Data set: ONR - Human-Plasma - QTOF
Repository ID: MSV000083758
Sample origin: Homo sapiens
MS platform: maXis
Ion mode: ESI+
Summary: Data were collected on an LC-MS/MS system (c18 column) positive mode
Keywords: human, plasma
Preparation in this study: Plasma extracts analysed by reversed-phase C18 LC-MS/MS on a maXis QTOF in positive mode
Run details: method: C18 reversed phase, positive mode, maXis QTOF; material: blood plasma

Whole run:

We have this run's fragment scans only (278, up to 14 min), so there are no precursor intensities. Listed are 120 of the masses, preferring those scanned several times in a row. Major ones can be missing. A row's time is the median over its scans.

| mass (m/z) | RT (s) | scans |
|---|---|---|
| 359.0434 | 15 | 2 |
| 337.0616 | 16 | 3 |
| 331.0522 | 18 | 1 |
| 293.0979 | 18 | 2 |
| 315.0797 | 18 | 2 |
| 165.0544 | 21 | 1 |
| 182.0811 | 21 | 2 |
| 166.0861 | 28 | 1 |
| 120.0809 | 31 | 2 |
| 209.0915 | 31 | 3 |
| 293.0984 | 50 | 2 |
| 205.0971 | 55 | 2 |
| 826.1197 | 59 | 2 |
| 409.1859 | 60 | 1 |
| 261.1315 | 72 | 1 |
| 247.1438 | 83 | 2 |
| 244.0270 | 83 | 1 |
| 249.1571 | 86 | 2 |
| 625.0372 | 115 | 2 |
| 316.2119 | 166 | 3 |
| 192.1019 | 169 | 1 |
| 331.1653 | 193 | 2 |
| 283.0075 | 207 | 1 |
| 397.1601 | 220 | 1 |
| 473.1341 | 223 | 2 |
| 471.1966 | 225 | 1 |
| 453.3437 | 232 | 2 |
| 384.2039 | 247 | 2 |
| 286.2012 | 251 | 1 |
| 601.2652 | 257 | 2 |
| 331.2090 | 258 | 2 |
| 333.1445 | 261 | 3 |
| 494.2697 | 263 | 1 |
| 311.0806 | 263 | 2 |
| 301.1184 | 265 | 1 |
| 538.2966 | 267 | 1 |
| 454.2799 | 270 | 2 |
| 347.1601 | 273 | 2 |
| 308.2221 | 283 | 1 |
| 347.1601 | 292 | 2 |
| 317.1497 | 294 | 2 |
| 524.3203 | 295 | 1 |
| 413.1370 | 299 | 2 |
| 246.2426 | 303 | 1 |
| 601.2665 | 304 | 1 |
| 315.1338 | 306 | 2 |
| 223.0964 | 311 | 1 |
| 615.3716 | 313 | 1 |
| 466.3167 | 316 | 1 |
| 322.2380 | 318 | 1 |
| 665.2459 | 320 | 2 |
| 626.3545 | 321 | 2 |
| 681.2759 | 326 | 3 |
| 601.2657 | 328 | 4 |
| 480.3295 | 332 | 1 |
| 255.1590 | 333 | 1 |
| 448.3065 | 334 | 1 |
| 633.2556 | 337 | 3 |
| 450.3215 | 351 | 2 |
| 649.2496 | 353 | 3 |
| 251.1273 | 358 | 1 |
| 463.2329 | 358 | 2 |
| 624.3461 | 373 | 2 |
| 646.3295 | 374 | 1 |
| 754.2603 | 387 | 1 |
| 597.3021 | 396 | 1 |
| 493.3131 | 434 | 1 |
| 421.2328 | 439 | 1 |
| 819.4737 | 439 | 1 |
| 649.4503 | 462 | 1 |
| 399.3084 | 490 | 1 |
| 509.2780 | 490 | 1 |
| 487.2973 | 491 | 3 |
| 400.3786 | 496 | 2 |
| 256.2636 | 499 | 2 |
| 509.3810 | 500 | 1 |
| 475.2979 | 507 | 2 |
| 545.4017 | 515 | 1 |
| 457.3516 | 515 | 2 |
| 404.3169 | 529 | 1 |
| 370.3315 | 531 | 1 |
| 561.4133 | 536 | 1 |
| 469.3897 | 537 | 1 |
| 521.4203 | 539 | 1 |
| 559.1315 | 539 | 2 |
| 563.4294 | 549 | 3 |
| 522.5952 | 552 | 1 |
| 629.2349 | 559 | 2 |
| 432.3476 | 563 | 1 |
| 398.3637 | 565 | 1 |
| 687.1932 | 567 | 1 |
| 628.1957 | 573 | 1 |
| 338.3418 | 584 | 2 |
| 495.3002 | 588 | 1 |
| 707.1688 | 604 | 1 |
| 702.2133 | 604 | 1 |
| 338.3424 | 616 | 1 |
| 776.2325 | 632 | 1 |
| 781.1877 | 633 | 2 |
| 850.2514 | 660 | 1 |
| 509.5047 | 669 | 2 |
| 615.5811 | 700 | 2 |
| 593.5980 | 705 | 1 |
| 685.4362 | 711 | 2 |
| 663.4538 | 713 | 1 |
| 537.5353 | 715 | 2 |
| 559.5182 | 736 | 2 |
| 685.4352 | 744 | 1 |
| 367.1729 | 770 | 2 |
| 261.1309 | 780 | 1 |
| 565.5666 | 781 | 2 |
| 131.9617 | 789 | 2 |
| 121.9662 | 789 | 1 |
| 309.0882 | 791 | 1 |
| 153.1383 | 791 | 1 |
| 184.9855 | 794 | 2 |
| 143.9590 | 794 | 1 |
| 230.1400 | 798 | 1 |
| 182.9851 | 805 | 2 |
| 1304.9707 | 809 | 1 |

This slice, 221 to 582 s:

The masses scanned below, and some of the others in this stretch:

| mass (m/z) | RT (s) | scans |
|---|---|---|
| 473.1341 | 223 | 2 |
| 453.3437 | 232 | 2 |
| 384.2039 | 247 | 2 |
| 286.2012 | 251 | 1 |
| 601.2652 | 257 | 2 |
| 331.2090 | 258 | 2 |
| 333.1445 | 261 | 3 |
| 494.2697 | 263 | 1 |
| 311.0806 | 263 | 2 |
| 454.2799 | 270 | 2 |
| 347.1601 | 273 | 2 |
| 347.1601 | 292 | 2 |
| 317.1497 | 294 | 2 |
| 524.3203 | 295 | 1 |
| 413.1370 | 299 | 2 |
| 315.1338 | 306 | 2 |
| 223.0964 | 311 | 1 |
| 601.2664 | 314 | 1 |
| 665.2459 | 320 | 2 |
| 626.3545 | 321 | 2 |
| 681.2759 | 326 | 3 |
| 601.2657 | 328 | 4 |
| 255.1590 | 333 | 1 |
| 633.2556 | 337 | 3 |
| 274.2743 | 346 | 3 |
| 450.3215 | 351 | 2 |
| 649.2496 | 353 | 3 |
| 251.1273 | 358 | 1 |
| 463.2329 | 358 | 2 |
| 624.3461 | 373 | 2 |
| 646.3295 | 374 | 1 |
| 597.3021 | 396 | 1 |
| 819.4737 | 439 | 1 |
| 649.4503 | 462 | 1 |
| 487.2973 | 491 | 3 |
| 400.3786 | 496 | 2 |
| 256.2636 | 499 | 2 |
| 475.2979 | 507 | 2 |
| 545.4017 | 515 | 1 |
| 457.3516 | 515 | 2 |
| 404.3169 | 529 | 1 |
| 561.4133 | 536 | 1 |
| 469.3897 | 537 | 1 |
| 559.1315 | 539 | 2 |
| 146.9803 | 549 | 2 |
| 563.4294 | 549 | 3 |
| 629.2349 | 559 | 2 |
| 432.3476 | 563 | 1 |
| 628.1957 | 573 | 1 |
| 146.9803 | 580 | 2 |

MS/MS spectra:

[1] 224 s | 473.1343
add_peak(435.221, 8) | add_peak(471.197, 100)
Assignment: The ion is C18H25N4O9S+. This scan alone may not settle the call. Some main peaks are unassigned, so the spectrum may be mixed.

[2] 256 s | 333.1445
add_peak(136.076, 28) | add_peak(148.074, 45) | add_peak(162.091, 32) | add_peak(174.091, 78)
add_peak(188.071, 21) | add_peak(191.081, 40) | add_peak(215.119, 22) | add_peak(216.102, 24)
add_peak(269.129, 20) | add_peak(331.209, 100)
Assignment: Reads as calcium adduct ion (CaC11H25N4O5+). Estimated probability 0.53.

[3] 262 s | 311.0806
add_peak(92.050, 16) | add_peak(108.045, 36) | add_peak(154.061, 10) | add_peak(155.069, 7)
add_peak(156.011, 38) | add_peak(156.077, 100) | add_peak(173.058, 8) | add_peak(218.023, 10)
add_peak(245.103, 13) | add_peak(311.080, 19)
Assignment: Likely Sulfadimethoxine, COc1cc(NS(=O)(=O)c2ccc(N)cc2)nc(OC)n1 (C12H14N4O4S, [M+H]+). Estimated probability 0.79.
Ranked candidates for C12H14N4O4S [M+H]+: Sulfadimethoxine, COc1cc(NS(=O)(=O)c2ccc(N)cc2)nc(OC)n1 (79%); sulphamoprine, COc1cc(OC)nc(NS(=O)(=O)c2ccc(N)cc2)n1 (9%); Sulfadoxine, COc1ncnc(NS(=O)(=O)c2ccc(N)cc2)c1OC (5%); something else (7%)
Annotated peaks: 311.080 C12H15N4O4S+ precursor; 245.103 C12H13N4O2+ loss of H2O2S; 218.023 C6H8N3O4S+ loss of C6H7N; 156.077 C6H10N3O2+ loss of C6H5NO2S; 156.011 C6H6NO2S+ loss of C6H9N3O2; 154.061 C6H8N3O2+ loss of C6H7NO2S; 108.045 C6H6NO+; 92.050 C6H6N+

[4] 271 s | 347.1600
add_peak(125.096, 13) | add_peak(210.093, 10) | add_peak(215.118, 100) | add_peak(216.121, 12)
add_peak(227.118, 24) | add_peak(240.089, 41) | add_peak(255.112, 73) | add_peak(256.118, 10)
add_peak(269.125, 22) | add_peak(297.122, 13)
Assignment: C18H23N2O5+; most likely C18H22N2O5 as [M+H]+. No structure assigned. This scan alone may not settle the call. Estimated probability 0.85.
Annotated peaks: 297.122 C17H17N2O3+; 256.118 C12H18NO5+ loss of C6H5N; 240.089 C14H12N2O2+•; 227.118 C14H15N2O+ loss of C4H8O4; 215.118 C13H15N2O+ loss of C5H8O4; 125.096 C8H13O+

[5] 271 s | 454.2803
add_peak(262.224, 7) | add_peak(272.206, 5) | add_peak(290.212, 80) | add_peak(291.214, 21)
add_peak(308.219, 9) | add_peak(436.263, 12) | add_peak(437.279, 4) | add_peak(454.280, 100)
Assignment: C24H40NO7+; most likely C24H39NO7 as [M+H]+. No structure assigned. Estimated probability 0.87.
Annotated peaks: 454.280 C24H40NO7+ precursor; 290.212 C18H28NO2+ loss of C6H12O5

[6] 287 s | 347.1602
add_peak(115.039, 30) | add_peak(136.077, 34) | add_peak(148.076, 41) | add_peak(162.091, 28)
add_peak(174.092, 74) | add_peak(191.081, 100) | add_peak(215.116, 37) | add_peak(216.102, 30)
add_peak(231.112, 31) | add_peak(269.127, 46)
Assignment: The ion is C18H23N2O5+. Estimated probability 0.91.
Annotated peaks: 269.127 C13H19NO5+•; 216.102 C13H14NO2+ loss of C5H9NO3; 174.092 C11H12NO+ loss of C7H11NO4; 162.091 C10H12NO+ loss of C8H11NO4; 148.076 C9H10NO+ loss of C9H13NO4; 115.039 C5H7O3+

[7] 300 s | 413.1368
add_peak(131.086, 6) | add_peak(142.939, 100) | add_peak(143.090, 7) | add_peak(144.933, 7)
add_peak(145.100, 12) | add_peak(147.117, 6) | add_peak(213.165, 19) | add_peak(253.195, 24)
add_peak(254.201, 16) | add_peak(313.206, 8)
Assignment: By mass alone: 147.117 C11H15+, 131.086 C10H11+. Formula: undetermined. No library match.

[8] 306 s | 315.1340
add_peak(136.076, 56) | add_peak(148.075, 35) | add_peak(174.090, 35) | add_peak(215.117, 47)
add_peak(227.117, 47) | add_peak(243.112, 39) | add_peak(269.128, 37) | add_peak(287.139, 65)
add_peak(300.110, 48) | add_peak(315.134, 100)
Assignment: C17H19N2O4+; most likely C17H18N2O4 as [M+H]+. No structure assigned. This scan alone may not settle the call. Estimated probability 0.80.
Ranked candidates for C17H18N2O4 [M+H]+: C=CC1=C(C)C(=O)NC1=Cc1[nH]c(C=O)c(CCC(=O)O)c1C (15%); C=CC1=C(C)C(=Cc2[nH]c(C=O)c(CCC(=O)O)c2C)NC1=O (7%); something else (78%)
Annotated peaks: 315.134 C17H19N2O4+ precursor; 300.110 C16H16N2O4+•; 287.139 C16H19N2O3+ loss of CO; 269.128 C16H17N2O2+ loss of CH2O2; 243.112 C14H15N2O2+ loss of C3H4O2; 227.117 C14H15N2O+ loss of C3H4O3; 148.075 C9H10NO+ loss of C8H9NO3; 136.076 C8H10NO+ loss of C9H9NO3

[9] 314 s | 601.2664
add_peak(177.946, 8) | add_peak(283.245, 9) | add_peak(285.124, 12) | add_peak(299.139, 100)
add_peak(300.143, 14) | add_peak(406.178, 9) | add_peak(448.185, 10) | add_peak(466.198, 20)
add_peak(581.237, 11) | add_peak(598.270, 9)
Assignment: C33H37N4O7+; most likely C33H36N4O7 as [M+H]+. No structure assigned. Estimated probability 0.86. Class: Tetrapyrroles and derivatives. This scan alone may not settle the call.
Ranked candidates for C33H36N4O7 [M+H]+: C=CC1=C(C)C(=Cc2[nH]c(Cc3[nH]c(C=C4NC(=O)C(C)=C4C=C)c(C)c3CCC(=O)O)c(CCC(=O)O)c2C)[NH+]([O-])C1=O (4%); C=CC1=C(C)C(=Cc2[nH]c(Cc3[nH]c(C4OC45NC(=O)C(C)=C5C=C)c(C)c3CCC(=O)O)c(CCC(=O)O)c2C)NC1=O (3%); C=CC1=C(C)C(=Cc2[nH]c(Cc3[nH]c(C=C4NC(=O)C(C)=C4C4CO4)c(C)c3CCC(=O)O)c(CCC(=O)O)c2C)NC1=O (in silico) (3%); something else (90%)
Annotated peaks: 466.198 C25H28N3O6+ loss of C8H9NO; 448.185 C25H26N3O5+ loss of C8H11NO2; 299.139 C17H19N2O3+; 285.124 C16H17N2O3+

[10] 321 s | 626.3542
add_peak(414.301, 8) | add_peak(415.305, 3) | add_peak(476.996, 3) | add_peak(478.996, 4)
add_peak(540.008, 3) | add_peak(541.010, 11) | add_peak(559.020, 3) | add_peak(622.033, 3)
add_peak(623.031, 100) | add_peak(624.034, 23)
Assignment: The ion is C32H52NO11+. Some main peaks are unassigned, so the spectrum may be mixed.

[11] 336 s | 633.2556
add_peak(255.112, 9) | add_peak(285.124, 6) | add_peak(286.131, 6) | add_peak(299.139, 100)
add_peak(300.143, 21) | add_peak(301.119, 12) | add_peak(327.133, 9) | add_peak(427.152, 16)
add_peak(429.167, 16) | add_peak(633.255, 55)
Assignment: Best ion formula, uncertain: C33H37N4O9+. Estimated probability 0.66.
Annotated peaks: 633.255 C33H37N4O9+ precursor; 429.167 C22H25N2O7+; 427.152 C22H23N2O7+; 327.133 C18H19N2O4+; 301.119 C16H17N2O4+; 299.139 C17H19N2O3+; 285.124 C16H17N2O3+; 255.112 C15H15N2O2+

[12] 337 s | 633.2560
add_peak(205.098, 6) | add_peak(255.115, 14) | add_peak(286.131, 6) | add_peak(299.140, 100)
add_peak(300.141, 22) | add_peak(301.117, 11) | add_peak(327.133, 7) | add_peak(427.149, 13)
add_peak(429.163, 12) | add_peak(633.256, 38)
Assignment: Best ion formula, uncertain: C33H37N4O9+. Estimated probability 0.66.
Annotated peaks: 633.256 C33H37N4O9+ precursor; 429.163 C17H25N4O9+; 427.149 C22H23N2O7+; 327.133 C18H19N2O4+; 301.117 C13H19NO7+•; 299.140 C17H19N2O3+; 205.098 C11H13N2O2+

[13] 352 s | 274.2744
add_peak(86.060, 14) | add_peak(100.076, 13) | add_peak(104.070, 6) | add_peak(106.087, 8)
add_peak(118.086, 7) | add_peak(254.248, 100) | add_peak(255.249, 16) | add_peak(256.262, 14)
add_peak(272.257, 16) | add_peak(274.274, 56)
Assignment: The ion is C16H36NO2+.

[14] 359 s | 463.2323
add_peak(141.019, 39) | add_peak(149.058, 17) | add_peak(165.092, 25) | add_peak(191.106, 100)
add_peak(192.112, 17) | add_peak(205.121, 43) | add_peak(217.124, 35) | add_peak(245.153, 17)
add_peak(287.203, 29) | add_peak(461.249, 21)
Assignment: By mass alone: 165.092 C10H13O2+, 141.019 C6H5O4+. Formula: undetermined. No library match.

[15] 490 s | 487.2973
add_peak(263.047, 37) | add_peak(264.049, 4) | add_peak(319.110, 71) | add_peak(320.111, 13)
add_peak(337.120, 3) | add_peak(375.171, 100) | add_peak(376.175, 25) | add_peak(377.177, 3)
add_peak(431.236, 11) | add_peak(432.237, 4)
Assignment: [M+H]+ of C29H43O4P; best candidate, uncertain: CC(C)(C)c1cc2c(c(C(C)(C)C)c1)OP(=O)(O)Oc1c(cc(C(C)(C)C)cc1C(C)(C)C)C2. Estimated probability 0.53.
Ranked candidates for C29H43O4P [M+H]+: CC(C)(C)c1cc2c(c(C(C)(C)C)c1)OP(=O)(O)Oc1c(cc(C(C)(C)C)cc1C(C)(C)C)C2 (53%); CC(C)(C)c1ccc2c(C(C)(C)C)c1Cc1c(C(C)(C)C)ccc(c1C(C)(C)C)OP(=O)(O)O2 (4%); COP1(=O)Oc2c(cc(C(C)(C)C)cc2C(C)(C)C)-c2cc(C(C)(C)C)cc(C(C)(C)C)c2O1 (4%); CC(C)(C)c1cc2c(c(C(C)(C)C)c1)Cc1c(cc(C(C)(C)C)cc1C(C)(C)C)OP(=O)(O)O2 (4%); something else (35%)
Annotated peaks: 431.236 C25H36O4P+ loss of C4H8; 375.171 C21H28O4P+ loss of C8H16; 319.110 C17H20O4P+ loss of C12H24; 263.047 C13H12O4P+

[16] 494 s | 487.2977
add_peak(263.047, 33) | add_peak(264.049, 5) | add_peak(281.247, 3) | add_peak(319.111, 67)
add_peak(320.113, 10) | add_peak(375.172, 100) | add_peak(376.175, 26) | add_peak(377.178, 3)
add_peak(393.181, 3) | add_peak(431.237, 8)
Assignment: [M+H]+ of C29H43O4P; best candidate, uncertain: CC(C)(C)c1cc2c(c(C(C)(C)C)c1)OP(=O)(O)Oc1c(cc(C(C)(C)C)cc1C(C)(C)C)C2. Estimated probability 0.58.
Ranked candidates for C29H43O4P [M+H]+: CC(C)(C)c1cc2c(c(C(C)(C)C)c1)OP(=O)(O)Oc1c(cc(C(C)(C)C)cc1C(C)(C)C)C2 (58%); something else (42%)
Annotated peaks: 375.172 C21H28O4P+ loss of C8H16; 319.111 C17H20O4P+ loss of C12H24; 263.047 C13H12O4P+

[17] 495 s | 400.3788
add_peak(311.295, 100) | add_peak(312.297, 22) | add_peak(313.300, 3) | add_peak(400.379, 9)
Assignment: Tentatively 2-hydroxyethyl-dimethyl-(2-octadecanoyloxyethyl)azanium, CCCCCCCCCCCCCCCCCC(=O)OCC[N+](C)(C)CCO or a related isomer (C24H50NO3, [M]+). Estimated probability 0.59.
Annotated peaks: 400.379 C24H50NO3+ precursor; 311.295 C20H39O2+ loss of C4H11NO

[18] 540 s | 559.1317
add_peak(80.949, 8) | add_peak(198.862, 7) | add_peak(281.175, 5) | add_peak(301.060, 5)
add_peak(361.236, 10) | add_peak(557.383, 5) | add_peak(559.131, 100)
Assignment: Likely siloxane background ion. This scan alone may not settle the call. Estimated probability 0.93.

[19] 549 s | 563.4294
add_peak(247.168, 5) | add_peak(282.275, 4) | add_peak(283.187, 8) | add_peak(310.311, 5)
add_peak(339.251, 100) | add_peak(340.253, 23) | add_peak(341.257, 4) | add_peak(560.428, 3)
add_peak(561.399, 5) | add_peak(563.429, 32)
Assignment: Best ion formula, uncertain: C32H60NaO6+. This scan alone may not settle the call. Estimated probability 0.64.
Annotated peaks: 563.429 C32H60NaO6+ precursor; 339.251 C18H36NaO4+; 283.187 C14H28NaO4+; 247.168 C14H24NaO2+

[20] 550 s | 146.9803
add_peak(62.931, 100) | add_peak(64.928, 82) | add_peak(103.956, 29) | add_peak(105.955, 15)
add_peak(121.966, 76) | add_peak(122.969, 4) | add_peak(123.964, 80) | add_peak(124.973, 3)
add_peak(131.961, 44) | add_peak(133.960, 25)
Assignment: Likely inorganic or metal-containing ion. Estimated probability 0.80.

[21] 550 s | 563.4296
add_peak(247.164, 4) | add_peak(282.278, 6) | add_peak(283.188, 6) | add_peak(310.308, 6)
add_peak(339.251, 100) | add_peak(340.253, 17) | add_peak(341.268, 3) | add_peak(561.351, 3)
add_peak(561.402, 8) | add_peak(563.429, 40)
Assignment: Best ion formula, uncertain: C32H60NaO6+. This scan alone may not settle the call. Estimated probability 0.60.
Annotated peaks: 563.429 C32H60NaO6+ precursor; 339.251 C18H36NaO4+; 283.188 C14H28NaO4+

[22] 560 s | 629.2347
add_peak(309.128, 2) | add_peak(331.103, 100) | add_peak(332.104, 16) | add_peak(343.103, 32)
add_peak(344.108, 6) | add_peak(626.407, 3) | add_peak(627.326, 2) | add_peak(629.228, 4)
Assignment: Ranked ion formulas (unconfirmed): C34H38NaO10+ 0.19. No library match.

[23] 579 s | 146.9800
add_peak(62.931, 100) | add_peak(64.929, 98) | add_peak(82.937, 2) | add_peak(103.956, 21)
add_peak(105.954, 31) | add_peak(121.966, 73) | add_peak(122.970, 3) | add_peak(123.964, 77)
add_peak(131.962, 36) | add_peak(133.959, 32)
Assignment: Likely inorganic or metal-containing ion. Estimated probability 0.80.

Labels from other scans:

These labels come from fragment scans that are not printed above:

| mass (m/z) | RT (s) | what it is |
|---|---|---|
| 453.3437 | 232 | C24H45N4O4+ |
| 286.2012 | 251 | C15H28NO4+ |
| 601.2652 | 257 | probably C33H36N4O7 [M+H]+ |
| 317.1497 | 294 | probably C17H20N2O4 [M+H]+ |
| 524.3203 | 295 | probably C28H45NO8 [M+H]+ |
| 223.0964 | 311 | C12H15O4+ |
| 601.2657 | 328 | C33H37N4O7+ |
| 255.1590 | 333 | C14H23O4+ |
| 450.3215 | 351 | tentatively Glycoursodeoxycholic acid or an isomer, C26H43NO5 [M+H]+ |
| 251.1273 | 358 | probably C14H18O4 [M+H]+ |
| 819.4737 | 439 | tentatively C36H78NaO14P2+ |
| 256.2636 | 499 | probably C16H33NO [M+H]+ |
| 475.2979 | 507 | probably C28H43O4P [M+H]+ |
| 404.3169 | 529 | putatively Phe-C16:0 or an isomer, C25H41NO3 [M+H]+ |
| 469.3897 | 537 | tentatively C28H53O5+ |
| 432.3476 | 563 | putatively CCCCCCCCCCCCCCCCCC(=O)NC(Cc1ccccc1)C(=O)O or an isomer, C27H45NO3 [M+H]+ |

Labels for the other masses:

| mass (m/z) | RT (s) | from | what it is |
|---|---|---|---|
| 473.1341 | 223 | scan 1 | probably C18H25N4O9S+ (the spectrum may be mixed) |
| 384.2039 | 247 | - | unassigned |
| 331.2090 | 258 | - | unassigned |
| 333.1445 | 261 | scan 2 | probably a calcium adduct ion |
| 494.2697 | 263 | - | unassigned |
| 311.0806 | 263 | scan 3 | likely Sulfadimethoxine, C12H14N4O4S [M+H]+, often an added standard |
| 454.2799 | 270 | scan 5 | probably C24H39NO7 [M+H]+ |
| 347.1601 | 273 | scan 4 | probably C18H22N2O5 [M+H]+ |
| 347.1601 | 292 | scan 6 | C18H23N2O5+ |
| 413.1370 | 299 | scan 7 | unassigned |
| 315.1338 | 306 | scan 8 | probably C17H18N2O4 [M+H]+ |
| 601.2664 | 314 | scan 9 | probably C33H36N4O7 [M+H]+ |
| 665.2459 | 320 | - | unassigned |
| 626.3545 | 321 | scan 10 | probably C32H52NO11+ (the spectrum may be mixed) |
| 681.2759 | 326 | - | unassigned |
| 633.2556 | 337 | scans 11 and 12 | tentatively C33H37N4O9+ |
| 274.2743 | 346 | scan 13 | probably C16H36NO2+ |
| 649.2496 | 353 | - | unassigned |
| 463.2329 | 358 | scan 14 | unassigned |
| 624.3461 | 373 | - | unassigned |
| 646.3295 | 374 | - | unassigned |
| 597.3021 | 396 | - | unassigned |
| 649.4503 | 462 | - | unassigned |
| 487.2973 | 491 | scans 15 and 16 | tentatively CC(C)(C)c1cc2c(c(C(C)(C)C)c1)OP(=O)(O)Oc1c(cc(C(C)(C)C)cc1C(C)(C)C)C2, C29H43O4P [M+H]+, usually a lab contaminant |
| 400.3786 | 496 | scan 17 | tentatively 2-hydroxyethyl-dimethyl-(2-octadecanoyloxyethyl)azanium or an isomer, C24H50NO3 [M]+, usually a lab contaminant |
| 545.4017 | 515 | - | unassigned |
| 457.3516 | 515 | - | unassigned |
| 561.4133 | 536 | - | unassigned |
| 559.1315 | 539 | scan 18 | probably a siloxane background ion |
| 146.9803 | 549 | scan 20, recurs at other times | probably an inorganic or metal-containing ion (perhaps background, or a peak's tail) |
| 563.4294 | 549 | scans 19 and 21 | tentatively C32H60NaO6+ |
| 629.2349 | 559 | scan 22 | unassigned |
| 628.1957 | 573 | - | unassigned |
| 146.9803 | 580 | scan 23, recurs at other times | probably an inorganic or metal-containing ion (perhaps background, or a peak's tail) |